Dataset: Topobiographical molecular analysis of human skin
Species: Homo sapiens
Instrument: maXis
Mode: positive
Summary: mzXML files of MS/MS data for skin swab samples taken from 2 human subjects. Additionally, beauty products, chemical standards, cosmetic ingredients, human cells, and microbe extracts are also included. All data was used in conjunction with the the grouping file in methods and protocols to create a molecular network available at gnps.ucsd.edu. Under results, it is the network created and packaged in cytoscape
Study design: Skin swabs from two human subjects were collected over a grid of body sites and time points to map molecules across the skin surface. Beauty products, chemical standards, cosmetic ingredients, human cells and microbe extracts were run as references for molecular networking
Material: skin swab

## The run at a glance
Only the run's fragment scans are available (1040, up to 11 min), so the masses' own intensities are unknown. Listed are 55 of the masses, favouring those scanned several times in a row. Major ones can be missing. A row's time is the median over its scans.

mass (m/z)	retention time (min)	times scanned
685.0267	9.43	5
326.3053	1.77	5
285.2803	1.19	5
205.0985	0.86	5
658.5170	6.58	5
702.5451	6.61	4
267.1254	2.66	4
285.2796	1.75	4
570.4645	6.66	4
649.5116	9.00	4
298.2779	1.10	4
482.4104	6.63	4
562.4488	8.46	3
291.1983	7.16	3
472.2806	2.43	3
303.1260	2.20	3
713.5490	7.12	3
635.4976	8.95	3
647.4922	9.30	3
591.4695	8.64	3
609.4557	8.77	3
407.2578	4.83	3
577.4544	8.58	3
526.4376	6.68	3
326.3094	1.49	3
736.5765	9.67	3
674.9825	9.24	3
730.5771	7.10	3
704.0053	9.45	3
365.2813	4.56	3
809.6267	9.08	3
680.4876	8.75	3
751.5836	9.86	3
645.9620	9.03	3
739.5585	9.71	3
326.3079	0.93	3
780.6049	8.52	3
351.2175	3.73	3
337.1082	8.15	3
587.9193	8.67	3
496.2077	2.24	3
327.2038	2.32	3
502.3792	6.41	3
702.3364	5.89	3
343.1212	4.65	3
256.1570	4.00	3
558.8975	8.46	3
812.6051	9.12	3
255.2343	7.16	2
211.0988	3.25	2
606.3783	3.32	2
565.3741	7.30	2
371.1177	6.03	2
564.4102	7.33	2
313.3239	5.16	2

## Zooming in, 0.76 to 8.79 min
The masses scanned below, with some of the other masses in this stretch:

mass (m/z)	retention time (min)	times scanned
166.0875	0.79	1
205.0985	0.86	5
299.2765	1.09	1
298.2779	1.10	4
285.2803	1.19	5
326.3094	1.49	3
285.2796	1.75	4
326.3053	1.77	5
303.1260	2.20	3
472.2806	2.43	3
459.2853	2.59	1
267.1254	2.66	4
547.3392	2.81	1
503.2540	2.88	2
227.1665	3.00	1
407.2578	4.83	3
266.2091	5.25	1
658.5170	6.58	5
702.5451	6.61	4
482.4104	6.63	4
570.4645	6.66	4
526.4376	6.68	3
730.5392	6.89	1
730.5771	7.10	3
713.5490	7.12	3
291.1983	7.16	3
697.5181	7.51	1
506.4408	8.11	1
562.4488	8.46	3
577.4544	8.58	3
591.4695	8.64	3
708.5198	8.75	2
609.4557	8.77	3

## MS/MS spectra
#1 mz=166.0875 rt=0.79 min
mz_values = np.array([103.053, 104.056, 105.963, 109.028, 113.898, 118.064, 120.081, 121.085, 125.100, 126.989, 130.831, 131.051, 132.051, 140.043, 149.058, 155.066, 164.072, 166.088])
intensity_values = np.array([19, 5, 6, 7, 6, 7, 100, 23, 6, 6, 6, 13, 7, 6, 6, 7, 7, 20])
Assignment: Ion C9H12NO2+, likely [M+H]+ of C9H11NO2; structure open.
Fragment ions: 103.053: C8H7+ loss of CH5NO2 | 109.028: C6H5O2+ loss of C3H7N | 118.064: C8H8N+ loss of CH4O2 | 120.081: C8H10N+ loss of CH2O2 | 149.058: C9H9O2+ loss of NH3
Ranked candidates for C9H11NO2 [M+H]+: Phenylalanine, NC(Cc1ccccc1)C(=O)O 0.13 | none of these 0.87

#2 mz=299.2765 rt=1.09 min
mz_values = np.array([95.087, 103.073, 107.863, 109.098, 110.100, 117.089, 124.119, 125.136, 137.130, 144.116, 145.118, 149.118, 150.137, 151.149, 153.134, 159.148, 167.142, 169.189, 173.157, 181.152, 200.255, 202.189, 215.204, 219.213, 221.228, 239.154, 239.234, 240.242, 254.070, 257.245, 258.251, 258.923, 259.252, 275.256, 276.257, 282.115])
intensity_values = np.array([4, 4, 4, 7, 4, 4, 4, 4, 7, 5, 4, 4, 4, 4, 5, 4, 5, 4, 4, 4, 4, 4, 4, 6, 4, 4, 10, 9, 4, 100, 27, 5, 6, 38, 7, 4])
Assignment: Tentative composition C18H36NO2+. What was isolated is the M+1 isotope of that ion.

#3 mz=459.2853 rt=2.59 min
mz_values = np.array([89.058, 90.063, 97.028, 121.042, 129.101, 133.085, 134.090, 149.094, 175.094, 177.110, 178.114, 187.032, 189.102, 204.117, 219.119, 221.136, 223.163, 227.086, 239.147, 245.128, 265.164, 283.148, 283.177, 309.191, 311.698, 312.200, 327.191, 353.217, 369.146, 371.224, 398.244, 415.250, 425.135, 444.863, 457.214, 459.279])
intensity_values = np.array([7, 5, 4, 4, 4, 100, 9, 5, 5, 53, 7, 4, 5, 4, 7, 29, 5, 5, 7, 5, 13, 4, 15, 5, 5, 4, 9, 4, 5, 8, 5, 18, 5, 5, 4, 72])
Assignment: [M+H]+ of C20H42O11, probably decaethylene glycol, OCCOCCOCCOCCOCCOCCOCCOCCOCCOCCO.
Fragment ions: 89.058: C4H9O2+ from *CCOCCO | 97.028: C5H5O2+ | 133.085: C6H13O3+ from *CCOCCOCCO | 149.094: C10H13O+ | 175.094: C8H15O4+ | 177.110: C8H17O4+ from *CCOCCOCCOCCO | 221.136: C10H21O5+ from *CCOCCOCCOCCOCCO | 239.147: C10H23O6+ from *OCCOCCOCCOCCOCCO | 245.128: C19H17+ | 265.164: C12H25O6+ from *CCOCCOCCOCCOCCOCCO | 283.177: C12H27O7+ from *OCCOCCOCCOCCOCCOCCO | 309.191: C14H29O7+ from *CCOCCOCCOCCOCCOCCOCCO | 353.217: C16H33O8+ from *CCOCCOCCOCCOCCOCCOCCOCCO | 371.224: C16H35O9+ from *OCCOCCOCCOCCOCCOCCOCCOCCO | 415.250: C18H39O10+ loss of C2H4O | 459.279: C20H43O11+ precursor
Ranked candidates for C20H42O11 [M+H]+: decaethylene glycol, OCCOCCOCCOCCOCCOCCOCCOCCOCCOCCO 0.83 | none of these 0.17

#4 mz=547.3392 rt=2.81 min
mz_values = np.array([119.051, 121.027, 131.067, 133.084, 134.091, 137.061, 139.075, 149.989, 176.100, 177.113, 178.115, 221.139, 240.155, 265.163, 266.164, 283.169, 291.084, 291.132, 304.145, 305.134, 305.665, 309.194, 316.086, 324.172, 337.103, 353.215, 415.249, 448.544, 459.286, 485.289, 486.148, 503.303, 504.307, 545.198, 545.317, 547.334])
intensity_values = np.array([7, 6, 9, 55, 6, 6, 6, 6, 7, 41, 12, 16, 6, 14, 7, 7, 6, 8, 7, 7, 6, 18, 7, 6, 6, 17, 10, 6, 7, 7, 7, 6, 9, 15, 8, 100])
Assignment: [M+H]+ of C24H50O13, probably dodecaethylene glycol, OCCOCCOCCOCCOCCOCCOCCOCCOCCOCCOCCOCCO.
Fragment ions: 121.027: C7H5O2+ | 133.084: C6H13O3+ from *CCOCCOCCO | 139.075: C8H11O2+ | 177.113: C8H17O4+ from *CCOCCOCCOCCO | 221.139: C10H21O5+ from *CCOCCOCCOCCOCCO | 265.163: C12H25O6+ from *CCOCCOCCOCCOCCOCCO | 283.169: C19H23O2+ | 353.215: C16H33O8+ from *CCOCCOCCOCCOCCOCCOCCOCCO | 415.249: C18H39O10+ from *OCCOCCOCCOCCOCCOCCOCCOCCOCCO | 485.289: C22H45O11+ from *CCOCCOCCOCCOCCOCCOCCOCCOCCOCCOCCO | 503.303: C22H47O12+ loss of C2H4O | 547.334: C24H51O13+ precursor
Ranked candidates for C24H50O13 [M+H]+: dodecaethylene glycol, OCCOCCOCCOCCOCCOCCOCCOCCOCCOCCOCCOCCO 0.82 | none of these 0.18

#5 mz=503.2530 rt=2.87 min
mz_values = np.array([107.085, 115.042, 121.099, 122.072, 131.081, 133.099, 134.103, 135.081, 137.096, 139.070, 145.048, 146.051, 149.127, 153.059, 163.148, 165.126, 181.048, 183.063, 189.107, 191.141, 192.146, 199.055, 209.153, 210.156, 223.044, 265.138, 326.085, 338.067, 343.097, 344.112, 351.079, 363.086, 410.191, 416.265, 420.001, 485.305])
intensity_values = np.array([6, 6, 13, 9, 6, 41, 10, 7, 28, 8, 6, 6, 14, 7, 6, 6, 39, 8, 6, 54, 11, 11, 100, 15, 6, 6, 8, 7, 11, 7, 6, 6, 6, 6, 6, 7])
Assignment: Ion C24H39O11+, likely [M+H]+ of C24H38O11; structure open.
Fragment ions: 107.085: C8H11+ | 121.099: C9H13+ | 133.099: C10H13+ | 135.081: C9H11O+ | 137.096: C9H13O+ | 145.048: C6H9O4+ | 163.148: C12H19+ | 165.126: C11H17O+ | 181.048: C9H9O4+ | 183.063: C9H11O4+ | 191.141: C13H19O+ | 209.153: C13H21O2+ | 223.044: C7H11O8+ | 343.097: C15H19O9+ loss of C9H20O2 | 363.086: C14H19O11+ loss of C10H20
Ranked candidates for C24H38O11 [M+H]+: CC1=CC(=O)CC(C)(C)C1C=CC(C)OC1OC(CO)C(O)C(O)C1OC1OCC(O)(CO)C1O 0.08 | Eriojaposide A, CC1=CC(=O)CC(C)(C)C1C=CC(C)OC1OC(COC2OCC(O)C(O)C2O)C(O)C(O)C1O 0.08 | 3-Oxo-alpha-ionol 9-[apiosyl-(1->6)-glucoside], CC1=CC(=O)CC(C)(C)C1C=CC(C)OC1OC(COC2OCC(O)(CO)C2O)C(O)C(O)C1O 0.04 | none of these 0.80

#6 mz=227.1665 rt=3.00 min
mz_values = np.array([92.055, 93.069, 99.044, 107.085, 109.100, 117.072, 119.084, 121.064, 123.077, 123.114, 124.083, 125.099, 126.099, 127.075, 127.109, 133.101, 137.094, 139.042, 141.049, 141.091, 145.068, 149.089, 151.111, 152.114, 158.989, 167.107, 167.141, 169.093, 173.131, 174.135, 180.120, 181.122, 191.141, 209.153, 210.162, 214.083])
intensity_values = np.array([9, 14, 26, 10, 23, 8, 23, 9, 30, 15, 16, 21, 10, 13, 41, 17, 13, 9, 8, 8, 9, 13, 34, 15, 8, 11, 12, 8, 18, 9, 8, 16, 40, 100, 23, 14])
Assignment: Tentative composition C13H23O3+.
Fragment ions: 93.069: C7H9+ loss of C6H14O3 | 99.044: C5H7O2+ loss of C8H16O | 107.085: C8H11+ loss of C5H12O3 | 109.100: C8H13+ loss of C5H10O3 | 119.084: C9H11+ | 121.064: C8H9O+ | 127.075: C7H11O2+ loss of C6H12O | 133.101: C10H13+ | 137.094: C9H13O+ loss of C4H10O2 | 141.091: C8H13O2+ loss of C5H10O | 151.111: C10H15O+ loss of C3H8O2 | 167.107: C10H15O2+ loss of C3H8O | 167.141: C11H19O+ loss of C2H4O2 | 173.131: C13H17+ loss of 3 H2O | 181.122: C11H17O2+ loss of C2H6O | 191.141: C13H19O+ loss of 2 H2O | 209.153: C13H21O2+ loss of H2O

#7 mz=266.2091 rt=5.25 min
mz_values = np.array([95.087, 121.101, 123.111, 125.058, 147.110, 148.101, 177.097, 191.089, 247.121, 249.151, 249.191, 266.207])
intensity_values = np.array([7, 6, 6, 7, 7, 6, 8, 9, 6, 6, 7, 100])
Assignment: Ion formula C14H29NNaO2+; adduct and structure open. Another ion of the same compound would help confirm this.

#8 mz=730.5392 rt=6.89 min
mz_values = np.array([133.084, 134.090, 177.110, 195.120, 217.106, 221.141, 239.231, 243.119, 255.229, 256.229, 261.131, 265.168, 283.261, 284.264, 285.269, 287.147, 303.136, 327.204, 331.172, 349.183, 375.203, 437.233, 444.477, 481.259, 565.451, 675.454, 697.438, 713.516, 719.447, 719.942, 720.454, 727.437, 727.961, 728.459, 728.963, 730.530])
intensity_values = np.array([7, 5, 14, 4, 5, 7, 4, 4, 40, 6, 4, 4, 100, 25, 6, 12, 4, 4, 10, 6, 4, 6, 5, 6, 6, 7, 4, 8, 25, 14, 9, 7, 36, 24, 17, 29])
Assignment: Tentative composition C37H77O13+. What was isolated is the M+1 isotope of that ion.

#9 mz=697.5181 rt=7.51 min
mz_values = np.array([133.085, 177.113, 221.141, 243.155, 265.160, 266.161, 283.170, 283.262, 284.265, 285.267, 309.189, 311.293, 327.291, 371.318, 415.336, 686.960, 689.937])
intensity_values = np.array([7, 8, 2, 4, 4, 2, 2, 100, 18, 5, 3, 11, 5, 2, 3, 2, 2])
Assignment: [M+H]+ of C36H72O12; a weak lead is CCCCCCCCCCCCCCCC(=O)OCCOCCOCCOCCOCCOCCOCCOCCOCCOCCO or something close to it.
Fragment ions: 133.085: C6H13O3+ | 177.113: C8H17O4+ | 283.262: C18H35O2+ | 311.293: C20H39O2+ | 327.291: C20H39O3+

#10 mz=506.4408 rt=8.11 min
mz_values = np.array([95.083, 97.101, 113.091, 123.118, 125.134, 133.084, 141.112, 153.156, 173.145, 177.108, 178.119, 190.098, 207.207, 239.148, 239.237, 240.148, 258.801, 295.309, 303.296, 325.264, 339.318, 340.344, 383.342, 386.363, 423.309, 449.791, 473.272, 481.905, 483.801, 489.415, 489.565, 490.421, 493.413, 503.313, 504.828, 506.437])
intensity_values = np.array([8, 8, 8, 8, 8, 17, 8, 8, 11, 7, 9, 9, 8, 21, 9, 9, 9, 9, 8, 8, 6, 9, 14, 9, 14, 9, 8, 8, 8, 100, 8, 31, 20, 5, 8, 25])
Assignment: [M+NH4]+ of C28H56O6; a weak lead is CCCCCCCCC=CCCCCCCCCOCCOCCOCCOCCOCCO or something close to it. A better scan would help confirm this.
Fragment ions: 95.083: C7H11+ | 97.101: C7H13+ | 123.118: C9H15+ | 239.148: C10H23O6+ | 239.237: C16H31O+ | 386.363: C23H48NO3+ loss of C5H12O3 | 489.415: C28H57O6+ loss of NH3 | 506.437: C28H60NO6+ precursor

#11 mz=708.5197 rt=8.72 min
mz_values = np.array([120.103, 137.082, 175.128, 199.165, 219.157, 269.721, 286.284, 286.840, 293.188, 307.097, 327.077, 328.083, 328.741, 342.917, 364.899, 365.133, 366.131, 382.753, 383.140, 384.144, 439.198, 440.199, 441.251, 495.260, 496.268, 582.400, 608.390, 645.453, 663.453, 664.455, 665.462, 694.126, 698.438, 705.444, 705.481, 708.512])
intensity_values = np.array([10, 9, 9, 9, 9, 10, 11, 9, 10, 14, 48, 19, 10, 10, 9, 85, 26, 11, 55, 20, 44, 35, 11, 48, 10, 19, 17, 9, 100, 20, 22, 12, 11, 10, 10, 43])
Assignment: Tentative composition C35H75NNaO11+. Another ion of the same compound would help confirm this.

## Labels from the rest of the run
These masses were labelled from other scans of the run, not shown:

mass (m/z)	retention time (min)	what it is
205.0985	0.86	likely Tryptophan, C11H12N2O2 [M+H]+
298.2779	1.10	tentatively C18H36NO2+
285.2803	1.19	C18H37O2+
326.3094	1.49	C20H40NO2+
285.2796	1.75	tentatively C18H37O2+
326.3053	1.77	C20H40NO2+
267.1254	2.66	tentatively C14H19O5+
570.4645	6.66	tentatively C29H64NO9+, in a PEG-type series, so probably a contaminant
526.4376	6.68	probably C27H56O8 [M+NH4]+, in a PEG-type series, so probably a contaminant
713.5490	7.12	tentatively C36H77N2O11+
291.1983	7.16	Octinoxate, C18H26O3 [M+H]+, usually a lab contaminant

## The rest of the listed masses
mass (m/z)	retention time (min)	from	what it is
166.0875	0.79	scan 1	probably C9H11NO2 [M+H]+
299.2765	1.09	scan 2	perhaps an isotope peak of C18H36NO2+
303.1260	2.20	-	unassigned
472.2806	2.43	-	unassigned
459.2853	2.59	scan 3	likely decaethylene glycol, C20H42O11 [M+H]+, usually a lab contaminant
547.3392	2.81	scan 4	likely dodecaethylene glycol, C24H50O13 [M+H]+, usually a lab contaminant
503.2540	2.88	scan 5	probably C24H38O11 [M+H]+
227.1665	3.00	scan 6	tentatively C13H23O3+
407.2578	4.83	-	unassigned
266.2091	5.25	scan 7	probably C14H29NNaO2+
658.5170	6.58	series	likely a PEG-type polymer or detergent, in a series 44.026 Da apart in neutral mass
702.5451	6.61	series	likely a PEG-type polymer or detergent, in a series 44.026 Da apart in neutral mass
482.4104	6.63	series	likely a PEG-type polymer or detergent, in a series 44.026 Da apart in neutral mass
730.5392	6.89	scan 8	perhaps an isotope peak of C37H77O13+
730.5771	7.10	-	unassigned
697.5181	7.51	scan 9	tentatively CCCCCCCCCCCCCCCC(=O)OCCOCCOCCOCCOCCOCCOCCOCCOCCOCCO or an isomer, C36H72O12 [M+H]+, usually a lab contaminant
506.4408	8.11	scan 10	tentatively CCCCCCCCC=CCCCCCCCCOCCOCCOCCOCCOCCO or an isomer, C28H56O6 [M+NH4]+, usually a lab contaminant
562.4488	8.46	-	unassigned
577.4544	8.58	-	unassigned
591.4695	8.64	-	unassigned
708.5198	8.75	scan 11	tentatively C35H75NNaO11+
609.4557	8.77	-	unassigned